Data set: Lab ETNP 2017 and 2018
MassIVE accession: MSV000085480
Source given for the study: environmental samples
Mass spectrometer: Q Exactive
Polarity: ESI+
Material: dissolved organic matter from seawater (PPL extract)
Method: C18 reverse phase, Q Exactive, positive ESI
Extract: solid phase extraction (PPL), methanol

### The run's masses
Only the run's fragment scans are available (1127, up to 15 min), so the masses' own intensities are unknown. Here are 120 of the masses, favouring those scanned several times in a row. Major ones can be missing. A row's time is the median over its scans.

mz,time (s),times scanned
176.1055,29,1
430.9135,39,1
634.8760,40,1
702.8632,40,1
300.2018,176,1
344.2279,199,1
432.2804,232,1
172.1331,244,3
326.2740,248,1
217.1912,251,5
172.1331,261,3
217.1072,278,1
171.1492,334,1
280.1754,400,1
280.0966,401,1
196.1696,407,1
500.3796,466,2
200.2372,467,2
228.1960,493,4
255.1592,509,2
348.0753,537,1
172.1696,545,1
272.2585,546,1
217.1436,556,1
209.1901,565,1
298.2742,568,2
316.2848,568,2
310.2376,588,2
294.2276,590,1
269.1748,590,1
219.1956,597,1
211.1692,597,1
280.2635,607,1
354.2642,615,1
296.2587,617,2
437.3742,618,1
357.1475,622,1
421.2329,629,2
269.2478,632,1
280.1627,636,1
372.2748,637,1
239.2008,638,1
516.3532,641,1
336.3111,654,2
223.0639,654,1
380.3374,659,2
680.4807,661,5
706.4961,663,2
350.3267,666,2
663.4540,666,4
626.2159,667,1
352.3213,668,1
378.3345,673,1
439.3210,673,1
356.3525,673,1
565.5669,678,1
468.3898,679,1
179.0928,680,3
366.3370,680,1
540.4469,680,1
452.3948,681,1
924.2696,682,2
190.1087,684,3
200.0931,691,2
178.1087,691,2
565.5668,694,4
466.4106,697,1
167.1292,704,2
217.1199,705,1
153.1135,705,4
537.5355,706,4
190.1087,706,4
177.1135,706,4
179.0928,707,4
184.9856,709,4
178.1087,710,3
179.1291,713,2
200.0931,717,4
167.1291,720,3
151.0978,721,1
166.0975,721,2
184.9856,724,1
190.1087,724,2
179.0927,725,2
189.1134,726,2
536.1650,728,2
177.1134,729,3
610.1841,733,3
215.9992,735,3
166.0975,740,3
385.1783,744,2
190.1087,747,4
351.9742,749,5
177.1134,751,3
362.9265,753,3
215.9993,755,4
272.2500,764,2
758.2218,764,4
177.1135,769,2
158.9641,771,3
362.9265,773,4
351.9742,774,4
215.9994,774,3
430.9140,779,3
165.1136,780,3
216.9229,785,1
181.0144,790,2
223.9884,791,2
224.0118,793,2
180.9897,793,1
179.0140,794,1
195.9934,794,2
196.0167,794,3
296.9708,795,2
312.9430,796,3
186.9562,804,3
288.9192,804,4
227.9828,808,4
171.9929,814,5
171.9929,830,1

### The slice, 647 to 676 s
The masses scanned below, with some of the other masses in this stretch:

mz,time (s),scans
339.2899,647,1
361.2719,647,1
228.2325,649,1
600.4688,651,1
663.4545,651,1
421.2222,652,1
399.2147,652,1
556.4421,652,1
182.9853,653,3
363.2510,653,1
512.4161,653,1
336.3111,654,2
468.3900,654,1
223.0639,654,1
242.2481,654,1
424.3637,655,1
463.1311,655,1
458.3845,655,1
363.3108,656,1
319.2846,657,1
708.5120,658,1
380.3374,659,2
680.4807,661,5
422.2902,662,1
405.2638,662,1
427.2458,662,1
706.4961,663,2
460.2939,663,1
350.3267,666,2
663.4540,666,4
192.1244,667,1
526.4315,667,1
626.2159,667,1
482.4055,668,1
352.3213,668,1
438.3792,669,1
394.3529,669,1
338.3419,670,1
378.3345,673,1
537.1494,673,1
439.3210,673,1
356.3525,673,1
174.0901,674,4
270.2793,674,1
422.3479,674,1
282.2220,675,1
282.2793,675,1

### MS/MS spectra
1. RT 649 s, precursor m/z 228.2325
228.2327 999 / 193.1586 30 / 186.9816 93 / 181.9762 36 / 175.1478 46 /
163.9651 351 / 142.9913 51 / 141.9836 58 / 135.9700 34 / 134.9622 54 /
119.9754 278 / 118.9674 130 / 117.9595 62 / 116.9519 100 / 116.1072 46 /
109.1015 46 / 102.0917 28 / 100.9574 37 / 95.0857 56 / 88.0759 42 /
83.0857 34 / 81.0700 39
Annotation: The ion is C14H30NO+.

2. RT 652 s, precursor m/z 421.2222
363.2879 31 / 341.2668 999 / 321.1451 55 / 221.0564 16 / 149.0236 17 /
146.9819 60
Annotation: [M+Na]+ of C18H38O7S; probably 2-[2-(2-dodecoxyethoxy)ethoxy]ethyl hydrogen sulfate, CCCCCCCCCCCCOCCOCCOCCOS(=O)(=O)O or a near isomer.
Peak formulas, by exact mass:
  m/z 341.2668 C18H38NaO4+ (loss of SO3)

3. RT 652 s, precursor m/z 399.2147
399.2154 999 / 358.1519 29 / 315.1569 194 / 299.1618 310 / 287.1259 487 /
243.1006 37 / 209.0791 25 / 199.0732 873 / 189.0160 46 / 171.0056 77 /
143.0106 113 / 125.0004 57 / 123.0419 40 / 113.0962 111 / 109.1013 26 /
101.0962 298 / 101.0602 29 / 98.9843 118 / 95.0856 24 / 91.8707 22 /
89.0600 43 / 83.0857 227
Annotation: Best ion formula, uncertain: C22H32NaO5+. A better scan would help confirm this.
Peak formulas, by exact mass:
  m/z 83.0857 C6H11+
  m/z 101.0962 C6H13O+
  m/z 113.0962 C7H13O+
  m/z 123.0419 C5H8NaO2+
  m/z 143.0106 C7H4NaO2+
  m/z 189.0160 C8H6NaO4+
  m/z 199.0732 C11H12NaO2+
  m/z 287.1259 C15H20NaO4+
  m/z 299.1618 C17H24NaO3+
  m/z 315.1569 C17H24NaO4+ (loss of C5H8O)
  m/z 399.2154 C22H32NaO5+ (precursor)

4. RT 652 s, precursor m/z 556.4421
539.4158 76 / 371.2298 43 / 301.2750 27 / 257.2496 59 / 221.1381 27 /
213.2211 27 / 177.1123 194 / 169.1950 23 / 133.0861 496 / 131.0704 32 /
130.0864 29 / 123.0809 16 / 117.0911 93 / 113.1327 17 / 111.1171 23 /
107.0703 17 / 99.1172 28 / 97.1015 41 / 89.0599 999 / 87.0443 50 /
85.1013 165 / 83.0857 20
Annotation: Tentatively Octaethylene glycol monododecyl ether, CCCCCCCCCCCCOCCOCCOCCOCCOCCOCCOCCOCCO or a related isomer (C28H58O9, [M+NH4]+).
Peak formulas, by exact mass:
  m/z 85.1013 C6H13+
  m/z 87.0443 C4H7O2+
  m/z 89.0599 C4H9O2+
  m/z 97.1015 C7H13+
  m/z 117.0911 C6H13O2+
  m/z 133.0861 C6H13O3+
  m/z 177.1123 C8H17O4+
  m/z 539.4158 C28H59O9+ (loss of NH3)

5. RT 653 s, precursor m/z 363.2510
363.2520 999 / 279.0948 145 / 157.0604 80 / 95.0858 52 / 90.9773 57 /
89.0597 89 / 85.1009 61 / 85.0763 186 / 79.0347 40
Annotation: Best ion formula, uncertain: C20H36NaO4+. A better scan would help confirm this.

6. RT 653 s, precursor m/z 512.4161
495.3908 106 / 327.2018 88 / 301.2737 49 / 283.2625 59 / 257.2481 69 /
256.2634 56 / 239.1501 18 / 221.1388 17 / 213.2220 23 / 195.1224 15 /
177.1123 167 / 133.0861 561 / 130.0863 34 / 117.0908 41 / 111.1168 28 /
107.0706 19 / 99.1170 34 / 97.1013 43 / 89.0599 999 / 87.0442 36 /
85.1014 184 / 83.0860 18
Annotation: [M+NH4]+ of C26H54O8; probably Dodecylheptaglycol, CCCCCCCCCCCCOCCOCCOCCOCCOCCOCCOCCO or a near isomer.
Peak formulas, by exact mass:
  m/z 85.1014 C6H13+
  m/z 89.0599 C4H9O2+
  m/z 97.1013 C7H13+
  m/z 117.0908 C6H13O2+
  m/z 133.0861 C6H13O3+
  m/z 177.1123 C8H17O4+
  m/z 256.2634 C16H34NO+
  m/z 257.2481 C16H33O2+
  m/z 327.2018 C14H31O8+
  m/z 495.3908 C26H55O8+ (loss of NH3)

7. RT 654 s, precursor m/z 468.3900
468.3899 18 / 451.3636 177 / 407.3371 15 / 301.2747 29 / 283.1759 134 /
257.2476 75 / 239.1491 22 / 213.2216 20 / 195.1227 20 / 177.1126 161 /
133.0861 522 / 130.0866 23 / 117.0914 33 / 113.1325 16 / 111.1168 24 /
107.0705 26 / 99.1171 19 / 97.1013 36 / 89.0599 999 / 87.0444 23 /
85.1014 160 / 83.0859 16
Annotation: Ion C24H54NO7+, likely [M+NH4]+ of C24H50O7; structure open. Likely class: Organooxygen compounds.
Peak formulas, by exact mass:
  m/z 85.1014 C6H13+
  m/z 257.2476 C16H33O2+
  m/z 283.1759 C12H27O7+
  m/z 451.3636 C24H51O7+ (loss of NH3)
  m/z 468.3899 C24H54NO7+ (precursor)
Chance of each structure for C24H50O7 [M+NH4]+:
  Hexaethylene glycol monododecyl ether, CCCCCCCCCCCCOCCOCCOCCOCCOCCOCCO 0.38
  CCCCCCCCCCC(C)OCCOCCOCCOCCOCCOCCO (in silico) 0.05
  none of these 0.57

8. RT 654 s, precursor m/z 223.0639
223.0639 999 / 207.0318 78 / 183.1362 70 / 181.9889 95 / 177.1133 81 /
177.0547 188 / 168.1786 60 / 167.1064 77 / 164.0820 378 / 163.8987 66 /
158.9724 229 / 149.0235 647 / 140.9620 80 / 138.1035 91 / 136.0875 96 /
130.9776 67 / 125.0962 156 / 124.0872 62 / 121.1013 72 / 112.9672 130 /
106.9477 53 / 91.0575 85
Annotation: By mass alone: 136.0875 C7H10N3+, 125.0962 C8H13O+, 124.0872 C6H10N3+. No confident formula. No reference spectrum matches.

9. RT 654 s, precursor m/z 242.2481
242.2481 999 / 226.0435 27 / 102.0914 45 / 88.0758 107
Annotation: Ion C15H32NO+, likely [M+H]+ of C15H31NO; structure open.
Peak formulas, by exact mass:
  m/z 88.0758 C4H10NO+
  m/z 102.0914 C5H12NO+
  m/z 242.2481 C15H32NO+ (precursor)
Chance of each structure for C15H31NO [M+H]+:
  N-tridecylacetamide, CCCCCCCCCCCCCNC(C)=O 0.26
  4-undecylmorpholine, CCCCCCCCCCCN1CCOCC1 0.09
  Pentadecanamide, CCCCCCCCCCCCCCC(N)=O 0.08
  none of these 0.57

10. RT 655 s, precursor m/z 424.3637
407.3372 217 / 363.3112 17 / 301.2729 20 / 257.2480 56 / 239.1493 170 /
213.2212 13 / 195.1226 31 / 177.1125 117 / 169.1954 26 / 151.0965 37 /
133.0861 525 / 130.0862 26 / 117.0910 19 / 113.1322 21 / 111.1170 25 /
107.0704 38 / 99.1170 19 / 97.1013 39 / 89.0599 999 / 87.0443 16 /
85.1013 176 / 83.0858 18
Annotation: [M+NH4]+ of C22H46O6; probably Laureth-5, CCCCCCCCCCCCOCCOCCOCCOCCOCCO or a near isomer. Likely class: Organooxygen compounds.
Peak formulas, by exact mass:
  m/z 85.1013 C6H13+
  m/z 239.1493 C10H23O6+
  m/z 407.3372 C22H47O6+ (loss of NH3)

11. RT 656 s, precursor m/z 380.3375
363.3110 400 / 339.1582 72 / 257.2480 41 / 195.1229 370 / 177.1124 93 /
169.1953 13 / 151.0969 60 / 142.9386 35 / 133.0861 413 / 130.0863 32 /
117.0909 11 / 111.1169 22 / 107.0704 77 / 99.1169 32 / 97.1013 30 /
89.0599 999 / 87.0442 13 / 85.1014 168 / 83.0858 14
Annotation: [M+NH4]+ of C20H42O5; probably 3,6,9,12-Tetraoxatetracosan-1-ol, CCCCCCCCCCCCOCCOCCOCCOCCO or a near isomer.
Peak formulas, by exact mass:
  m/z 85.1014 C6H13+
  m/z 107.0704 C4H11O3+
  m/z 151.0969 C6H15O4+
  m/z 195.1229 C8H19O5+
  m/z 363.3110 C20H43O5+ (loss of NH3)

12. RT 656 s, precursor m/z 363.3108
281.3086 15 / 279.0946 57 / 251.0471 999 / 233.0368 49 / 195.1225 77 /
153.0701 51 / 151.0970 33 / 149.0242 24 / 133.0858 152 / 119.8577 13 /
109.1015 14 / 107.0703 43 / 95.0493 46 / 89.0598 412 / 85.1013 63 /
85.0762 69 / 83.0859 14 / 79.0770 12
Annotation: Elutes with scan 11, and together they fit one molecule, C20H42O5, as [M+NH4]+ there and [M+H]+ here. That would make the ion C20H43O5+.

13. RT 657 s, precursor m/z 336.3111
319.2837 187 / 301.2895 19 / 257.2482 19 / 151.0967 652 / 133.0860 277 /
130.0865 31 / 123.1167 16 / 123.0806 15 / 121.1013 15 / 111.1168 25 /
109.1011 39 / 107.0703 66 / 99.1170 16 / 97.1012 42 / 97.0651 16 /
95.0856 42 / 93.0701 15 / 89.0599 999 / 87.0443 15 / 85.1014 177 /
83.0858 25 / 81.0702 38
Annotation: [M+NH4]+ of C18H38O4; probably Triethylene Glycol Monododecyl Ether, CCCCCCCCCCCCOCCOCCOCCO or a near isomer.
Peak formulas, by exact mass:
  m/z 85.1014 C6H13+
  m/z 95.0856 C7H11+
  m/z 97.1012 C7H13+
  m/z 107.0703 C4H11O3+
  m/z 151.0967 C6H15O4+
  m/z 319.2837 C18H39O4+ (loss of NH3)

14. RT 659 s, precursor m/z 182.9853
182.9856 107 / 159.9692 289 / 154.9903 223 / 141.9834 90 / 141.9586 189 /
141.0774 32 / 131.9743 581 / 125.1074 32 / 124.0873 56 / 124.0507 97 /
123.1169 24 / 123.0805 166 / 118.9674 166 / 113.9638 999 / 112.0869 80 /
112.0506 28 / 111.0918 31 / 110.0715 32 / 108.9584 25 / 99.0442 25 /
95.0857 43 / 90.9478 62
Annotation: Likely inorganic or metal-containing ion. A better scan would help confirm this.

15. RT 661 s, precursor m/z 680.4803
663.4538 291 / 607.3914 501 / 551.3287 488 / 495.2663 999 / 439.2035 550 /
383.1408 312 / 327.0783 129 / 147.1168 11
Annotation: Likely Tris(2,4-di-tert-butylphenyl)phosphate, CC(C)(C)c1ccc(OP(=O)(Oc2ccc(C(C)(C)C)cc2C(C)(C)C)Oc2ccc(C(C)(C)C)cc2C(C)(C)C)c(C(C)(C)C)c1 (C42H63O4P, [M+NH4]+).
Peak formulas, by exact mass:
  m/z 327.0783 C18H16O4P+
  m/z 383.1408 C22H24O4P+
  m/z 439.2035 C26H32O4P+
  m/z 495.2663 C30H40O4P+
  m/z 551.3287 C34H48O4P+
  m/z 607.3914 C38H56O4P+ (loss of C4H11N)
  m/z 663.4538 C42H64O4P+ (loss of NH3)
Chance of each structure for C42H63O4P [M+NH4]+:
  Tris(2,4-di-tert-butylphenyl)phosphate, CC(C)(C)c1ccc(OP(=O)(Oc2ccc(C(C)(C)C)cc2C(C)(C)C)Oc2ccc(C(C)(C)C)cc2C(C)(C)C)c(C(C)(C)C)c1 0.84
  none of these 0.16

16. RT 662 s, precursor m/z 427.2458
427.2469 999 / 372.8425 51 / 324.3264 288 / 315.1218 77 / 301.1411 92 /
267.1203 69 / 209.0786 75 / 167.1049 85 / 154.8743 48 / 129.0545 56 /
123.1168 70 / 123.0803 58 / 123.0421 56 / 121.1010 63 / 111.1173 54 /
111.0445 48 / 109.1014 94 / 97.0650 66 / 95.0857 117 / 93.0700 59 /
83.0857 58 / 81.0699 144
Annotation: Ion C24H36NaO5+, likely [M+Na]+ of C24H36O5; structure open. A better scan would help confirm this.
Peak formulas, by exact mass:
  m/z 81.0699 C6H9+
  m/z 83.0857 C6H11+
  m/z 93.0700 C7H9+
  m/z 95.0857 C7H11+
  m/z 97.0650 C6H9O+
  m/z 109.1014 C8H13+
  m/z 111.0445 C6H7O2+
  m/z 111.1173 C8H15+
  m/z 121.1010 C9H13+
  m/z 123.0421 C5H8NaO2+
  m/z 123.0803 C8H11O+
  m/z 123.1168 C9H15+
  m/z 129.0545 C6H9O3+
  m/z 167.1049 C8H16NaO2+
  m/z 209.0786 C9H14NaO4+
  m/z 267.1203 C12H20NaO5+
  m/z 301.1411 C16H22NaO4+
  m/z 427.2469 C24H36NaO5+ (precursor)
Chance of each structure for C24H36O5 [M+Na]+:
  CCCCC(CC)COC(=O)c1ccccc1C(=O)OCC(CC)CCC(C)=O (in silico) 0.08
  2-O-octanoyl 1-O-octyl benzene-1,2-dicarboxylate, CCCCCCCCOC(=O)c1ccccc1C(=O)OC(=O)CCCCCCC 0.04
  none of these 0.88

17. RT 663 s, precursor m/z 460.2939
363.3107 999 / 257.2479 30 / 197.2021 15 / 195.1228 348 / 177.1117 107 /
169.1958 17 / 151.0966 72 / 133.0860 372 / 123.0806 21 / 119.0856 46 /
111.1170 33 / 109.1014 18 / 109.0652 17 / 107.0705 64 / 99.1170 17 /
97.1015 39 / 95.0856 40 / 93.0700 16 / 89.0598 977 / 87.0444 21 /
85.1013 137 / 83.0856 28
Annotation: [M+NH4]+ of C20H42O8S; probably CCCCCCCCCCCCOCCOCCOCCOCCOS(=O)(=O)O or a near isomer.
Peak formulas, by exact mass:
  m/z 85.1013 C6H13+
  m/z 89.0598 C4H9O2+
  m/z 107.0705 C4H11O3+
  m/z 119.0856 C9H11+
  m/z 133.0860 C6H13O3+
  m/z 151.0966 C6H15O4+
  m/z 177.1117 C8H17O4+
  m/z 195.1228 C8H19O5+
  m/z 363.3107 C20H43O5+ (loss of H3NO3S)

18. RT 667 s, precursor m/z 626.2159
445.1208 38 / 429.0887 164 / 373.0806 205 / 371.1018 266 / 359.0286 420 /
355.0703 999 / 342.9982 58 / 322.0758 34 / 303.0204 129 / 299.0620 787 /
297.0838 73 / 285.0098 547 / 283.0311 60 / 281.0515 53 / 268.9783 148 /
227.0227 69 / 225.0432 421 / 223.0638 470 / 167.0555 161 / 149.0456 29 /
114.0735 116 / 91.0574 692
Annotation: Likely siloxane background ion.

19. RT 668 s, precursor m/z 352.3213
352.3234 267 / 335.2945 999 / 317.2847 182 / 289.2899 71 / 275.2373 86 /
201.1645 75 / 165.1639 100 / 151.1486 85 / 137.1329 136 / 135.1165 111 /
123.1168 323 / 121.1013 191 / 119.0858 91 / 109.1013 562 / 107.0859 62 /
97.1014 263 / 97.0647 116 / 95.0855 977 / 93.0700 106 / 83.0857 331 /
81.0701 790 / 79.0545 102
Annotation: Tentatively the lipid FA 22:3 (C22H38O2, [M+NH4]+).
Peak formulas, by exact mass:
  m/z 79.0545 C6H7+
  m/z 81.0701 C6H9+
  m/z 83.0857 C6H11+
  m/z 93.0700 C7H9+
  m/z 95.0855 C7H11+
  m/z 97.0647 C6H9O+
  m/z 97.1014 C7H13+
  m/z 107.0859 C8H11+
  m/z 109.1013 C8H13+
  m/z 119.0858 C9H11+
  m/z 121.1013 C9H13+
  m/z 123.1168 C9H15+
  m/z 135.1165 C10H15+
  m/z 137.1329 C10H17+
  m/z 151.1486 C11H19+
  m/z 165.1639 C12H21+
  m/z 275.2373 C19H31O+
  m/z 289.2899 C21H37+ (loss of CH5NO2)
  m/z 317.2847 C22H37O+ (loss of H2O + NH3)
  m/z 335.2945 C22H39O2+ (loss of NH3)
  m/z 352.3234 C22H42NO2+ (precursor)

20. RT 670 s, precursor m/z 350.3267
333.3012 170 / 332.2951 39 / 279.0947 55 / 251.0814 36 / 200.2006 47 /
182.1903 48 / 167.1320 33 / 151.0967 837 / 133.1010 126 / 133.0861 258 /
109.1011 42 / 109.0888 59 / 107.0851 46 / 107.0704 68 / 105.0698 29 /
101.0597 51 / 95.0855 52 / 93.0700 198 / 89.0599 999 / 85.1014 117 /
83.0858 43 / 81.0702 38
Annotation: Tentatively 2-[2-(2-tridecoxyethoxy)ethoxy]ethanol, CCCCCCCCCCCCCOCCOCCOCCO or a related isomer (C19H40O4, [M+NH4]+).
Peak formulas, by exact mass:
  m/z 83.0858 C6H11+
  m/z 85.1014 C6H13+
  m/z 93.0700 C7H9+
  m/z 95.0855 C7H11+
  m/z 101.0597 C5H9O2+
  m/z 107.0704 C4H11O3+
  m/z 107.0851 C8H11+
  m/z 109.1011 C8H13+
  m/z 133.1010 C10H13+
  m/z 151.0967 C6H15O4+
  m/z 182.1903 C12H24N+
  m/z 333.3012 C19H41O4+ (loss of NH3)

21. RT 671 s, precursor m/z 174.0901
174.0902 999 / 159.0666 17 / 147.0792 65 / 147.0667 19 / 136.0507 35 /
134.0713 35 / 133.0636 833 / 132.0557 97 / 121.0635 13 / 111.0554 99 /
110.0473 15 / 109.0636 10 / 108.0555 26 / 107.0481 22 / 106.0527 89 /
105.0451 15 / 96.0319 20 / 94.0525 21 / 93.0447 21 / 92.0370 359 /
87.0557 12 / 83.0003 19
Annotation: By mass alone: 132.0557 C7H6N3+. No confident formula. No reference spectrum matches.

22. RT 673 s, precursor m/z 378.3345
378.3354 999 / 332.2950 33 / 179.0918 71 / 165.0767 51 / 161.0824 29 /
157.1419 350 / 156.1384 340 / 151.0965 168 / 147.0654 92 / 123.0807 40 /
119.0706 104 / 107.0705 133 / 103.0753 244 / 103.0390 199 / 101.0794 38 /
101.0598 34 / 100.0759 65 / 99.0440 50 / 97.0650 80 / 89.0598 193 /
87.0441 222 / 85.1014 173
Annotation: Ion C22H45NNaO2+, likely [M+Na]+ of C22H45NO2; structure open. This ion alone may not settle the call.
Peak formulas, by exact mass:
  m/z 85.1014 C6H13+
  m/z 87.0441 C4H7O2+
  m/z 97.0650 C6H9O+
  m/z 99.0440 C5H7O2+
  m/z 100.0759 C5H10NO+
  m/z 101.0598 C5H9O2+
  m/z 103.0753 C5H11O2+
  m/z 123.0807 C8H11O+
  m/z 156.1384 C9H18NO+
  m/z 378.3354 C22H45NNaO2+ (precursor)

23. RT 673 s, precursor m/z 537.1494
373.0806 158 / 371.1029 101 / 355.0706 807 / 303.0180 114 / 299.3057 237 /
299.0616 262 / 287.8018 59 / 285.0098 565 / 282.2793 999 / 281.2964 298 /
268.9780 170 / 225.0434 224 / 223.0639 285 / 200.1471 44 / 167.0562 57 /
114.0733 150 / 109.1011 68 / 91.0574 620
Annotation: Likely siloxane background ion.

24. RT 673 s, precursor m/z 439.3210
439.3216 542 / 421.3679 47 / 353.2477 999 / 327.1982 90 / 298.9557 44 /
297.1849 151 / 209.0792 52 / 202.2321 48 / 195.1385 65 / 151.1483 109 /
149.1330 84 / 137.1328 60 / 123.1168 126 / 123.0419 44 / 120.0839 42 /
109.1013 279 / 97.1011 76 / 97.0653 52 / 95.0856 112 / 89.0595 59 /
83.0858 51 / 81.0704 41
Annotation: Best ion formula, uncertain: C29H43O3+.
Peak formulas, by exact mass:
  m/z 81.0704 C6H9+
  m/z 83.0858 C6H11+
  m/z 95.0856 C7H11+
  m/z 97.0653 C6H9O+
  m/z 97.1011 C7H13+
  m/z 109.1013 C8H13+
  m/z 123.1168 C9H15+
  m/z 137.1328 C10H17+
  m/z 149.1330 C11H17+
  m/z 151.1483 C11H19+
  m/z 195.1385 C12H19O2+
  m/z 297.1849 C20H25O2+
  m/z 353.2477 C24H33O2+ (loss of C5H10O)
  m/z 439.3216 C29H43O3+ (precursor)

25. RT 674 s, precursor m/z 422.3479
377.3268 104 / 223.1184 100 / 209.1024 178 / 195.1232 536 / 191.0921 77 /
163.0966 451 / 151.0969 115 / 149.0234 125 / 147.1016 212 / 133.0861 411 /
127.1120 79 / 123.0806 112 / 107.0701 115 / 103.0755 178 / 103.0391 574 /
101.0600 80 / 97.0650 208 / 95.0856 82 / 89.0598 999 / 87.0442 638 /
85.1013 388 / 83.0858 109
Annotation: Ion C22H48NO6+, likely [M+NH4]+ of C22H44O6; structure open.
Peak formulas, by exact mass:
  m/z 83.0858 C6H11+
  m/z 85.1013 C6H13+
  m/z 87.0442 C4H7O2+
  m/z 95.0856 C7H11+
  m/z 97.0650 C6H9O+
  m/z 101.0600 C5H9O2+
  m/z 103.0391 C4H7O3+
  m/z 103.0755 C5H11O2+
  m/z 107.0701 C4H11O3+
  m/z 123.0806 C8H11O+
  m/z 127.1120 C8H15O+
  m/z 147.1016 C7H15O3+
  m/z 151.0969 C6H15O4+
  m/z 163.0966 C7H15O4+
  m/z 191.0921 C8H15O5+
  m/z 195.1232 C8H19O5+
  m/z 209.1024 C8H17O6+
  m/z 223.1184 C9H19O6+
  m/z 377.3268 C21H45O5+ (loss of CH3NO)
Chance of each structure for C22H44O6 [M+NH4]+:
  2-[2-[2-(2-dodecoxyethoxy)ethoxy]ethoxy]ethyl acetate, CCCCCCCCCCCCOCCOCCOCCOCCOC(C)=O 0.22
  methyl 3-[2-[2-(2-dodecoxyethoxy)ethoxy]ethoxy]propanoate, CCCCCCCCCCCCOCCOCCOCCOCCC(=O)OC 0.14
  none of these 0.64

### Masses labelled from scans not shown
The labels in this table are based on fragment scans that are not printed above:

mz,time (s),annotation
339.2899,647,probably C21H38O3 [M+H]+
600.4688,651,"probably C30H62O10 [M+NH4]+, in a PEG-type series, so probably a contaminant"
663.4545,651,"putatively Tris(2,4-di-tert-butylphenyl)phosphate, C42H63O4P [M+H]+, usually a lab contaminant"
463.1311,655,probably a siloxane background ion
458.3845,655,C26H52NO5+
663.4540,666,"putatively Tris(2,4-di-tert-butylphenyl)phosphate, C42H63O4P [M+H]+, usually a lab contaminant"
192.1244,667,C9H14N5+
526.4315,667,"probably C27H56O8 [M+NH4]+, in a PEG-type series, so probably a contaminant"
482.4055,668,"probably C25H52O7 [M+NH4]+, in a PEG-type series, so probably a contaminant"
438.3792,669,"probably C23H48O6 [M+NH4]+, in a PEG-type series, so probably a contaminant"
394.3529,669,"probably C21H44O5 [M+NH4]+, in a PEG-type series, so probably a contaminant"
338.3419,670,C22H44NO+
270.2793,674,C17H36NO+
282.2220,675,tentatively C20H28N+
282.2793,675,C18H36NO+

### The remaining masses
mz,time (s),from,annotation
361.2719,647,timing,probably [M+Na]+ of the molecule that gives 339.2899 (C21H38O3)
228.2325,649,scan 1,probably C14H30NO+
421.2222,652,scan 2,"likely 2-[2-(2-dodecoxyethoxy)ethoxy]ethyl hydrogen sulfate or an isomer, C18H38O7S [M+Na]+, usually a lab contaminant"
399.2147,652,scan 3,tentatively C22H32NaO5+
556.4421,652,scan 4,"tentatively Octaethylene glycol monododecyl ether or an isomer, C28H58O9 [M+NH4]+, usually a lab contaminant"
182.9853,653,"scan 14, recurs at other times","probably an inorganic or metal-containing ion (perhaps background, or a peak's tail)"
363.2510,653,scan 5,tentatively C20H36NaO4+
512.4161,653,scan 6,"likely Dodecylheptaglycol or an isomer, C26H54O8 [M+NH4]+, usually a lab contaminant"
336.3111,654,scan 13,"likely Triethylene Glycol Monododecyl Ether or an isomer, C18H38O4 [M+NH4]+, usually a lab contaminant"
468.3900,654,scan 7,"probably C24H50O7 [M+NH4]+, in a PEG-type series, so probably a contaminant"
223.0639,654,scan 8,not assigned
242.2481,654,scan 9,probably C15H31NO [M+H]+
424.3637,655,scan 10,"likely Laureth-5 or an isomer, C22H46O6 [M+NH4]+, usually a lab contaminant"
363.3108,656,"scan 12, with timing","probably [M+H]+ of the molecule that gives 380.3374 (likely 3,6,9,12-Tetraoxatetracosan-1-ol or an isomer), usually a lab contaminant"
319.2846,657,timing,"probably [M+H]+ of the molecule that gives 336.3111 (likely Triethylene Glycol Monododecyl Ether or an isomer), usually a lab contaminant"
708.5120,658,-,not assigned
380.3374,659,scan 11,"likely 3,6,9,12-Tetraoxatetracosan-1-ol or an isomer, C20H42O5 [M+NH4]+, usually a lab contaminant"
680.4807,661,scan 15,"likely Tris(2,4-di-tert-butylphenyl)phosphate, C42H63O4P [M+NH4]+, usually a lab contaminant"
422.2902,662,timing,probably [M+NH4]+ of the molecule that gives 427.2458 (C24H36O5)
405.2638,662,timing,probably [M+H]+ of the molecule that gives 427.2458 (C24H36O5)
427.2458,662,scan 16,probably C24H36O5 [M+Na]+
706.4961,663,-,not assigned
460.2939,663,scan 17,"likely CCCCCCCCCCCCOCCOCCOCCOCCOS(=O)(=O)O or an isomer, C20H42O8S [M+NH4]+, usually a lab contaminant"
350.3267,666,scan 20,"tentatively 2-[2-(2-tridecoxyethoxy)ethoxy]ethanol or an isomer, C19H40O4 [M+NH4]+, usually a lab contaminant"
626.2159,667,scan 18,probably a siloxane background ion
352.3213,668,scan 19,"tentatively FA 22:3, C22H38O2 [M+NH4]+"
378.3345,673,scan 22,probably C22H45NO2 [M+Na]+
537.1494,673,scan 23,probably a siloxane background ion
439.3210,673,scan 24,tentatively C29H43O3+
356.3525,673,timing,probably [M+H]+ of the molecule that gives 378.3345 (C22H45NO2)
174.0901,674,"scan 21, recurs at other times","not assigned (perhaps background, or a peak's tail)"
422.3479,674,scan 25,probably C22H44O6 [M+NH4]+

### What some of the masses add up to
- At 647 s, 2 masses probably come from one molecule, C21H38O3: 339.2899 [M+H]+ and 361.2719 [M+Na]+.
- At 654 s, 2 masses probably come from one molecule, likely Triethylene Glycol Monododecyl Ether or an isomer (C18H38O4), usually a lab contaminant: 336.3111 [M+NH4]+ and 319.2846 [M+H]+.
- At 659 s, 2 masses probably come from one molecule, likely 3,6,9,12-Tetraoxatetracosan-1-ol or an isomer (C20H42O5), usually a lab contaminant: 380.3374 [M+NH4]+ and 363.3108 [M+H]+.
- At 662 s, 3 masses probably come from one molecule, C24H36O5: 427.2458 [M+Na]+, 405.2638 [M+H]+ and 422.2902 [M+NH4]+.
- At 673 s, 2 masses probably come from one molecule, C22H45NO2: 378.3345 [M+Na]+ and 356.3525 [M+H]+.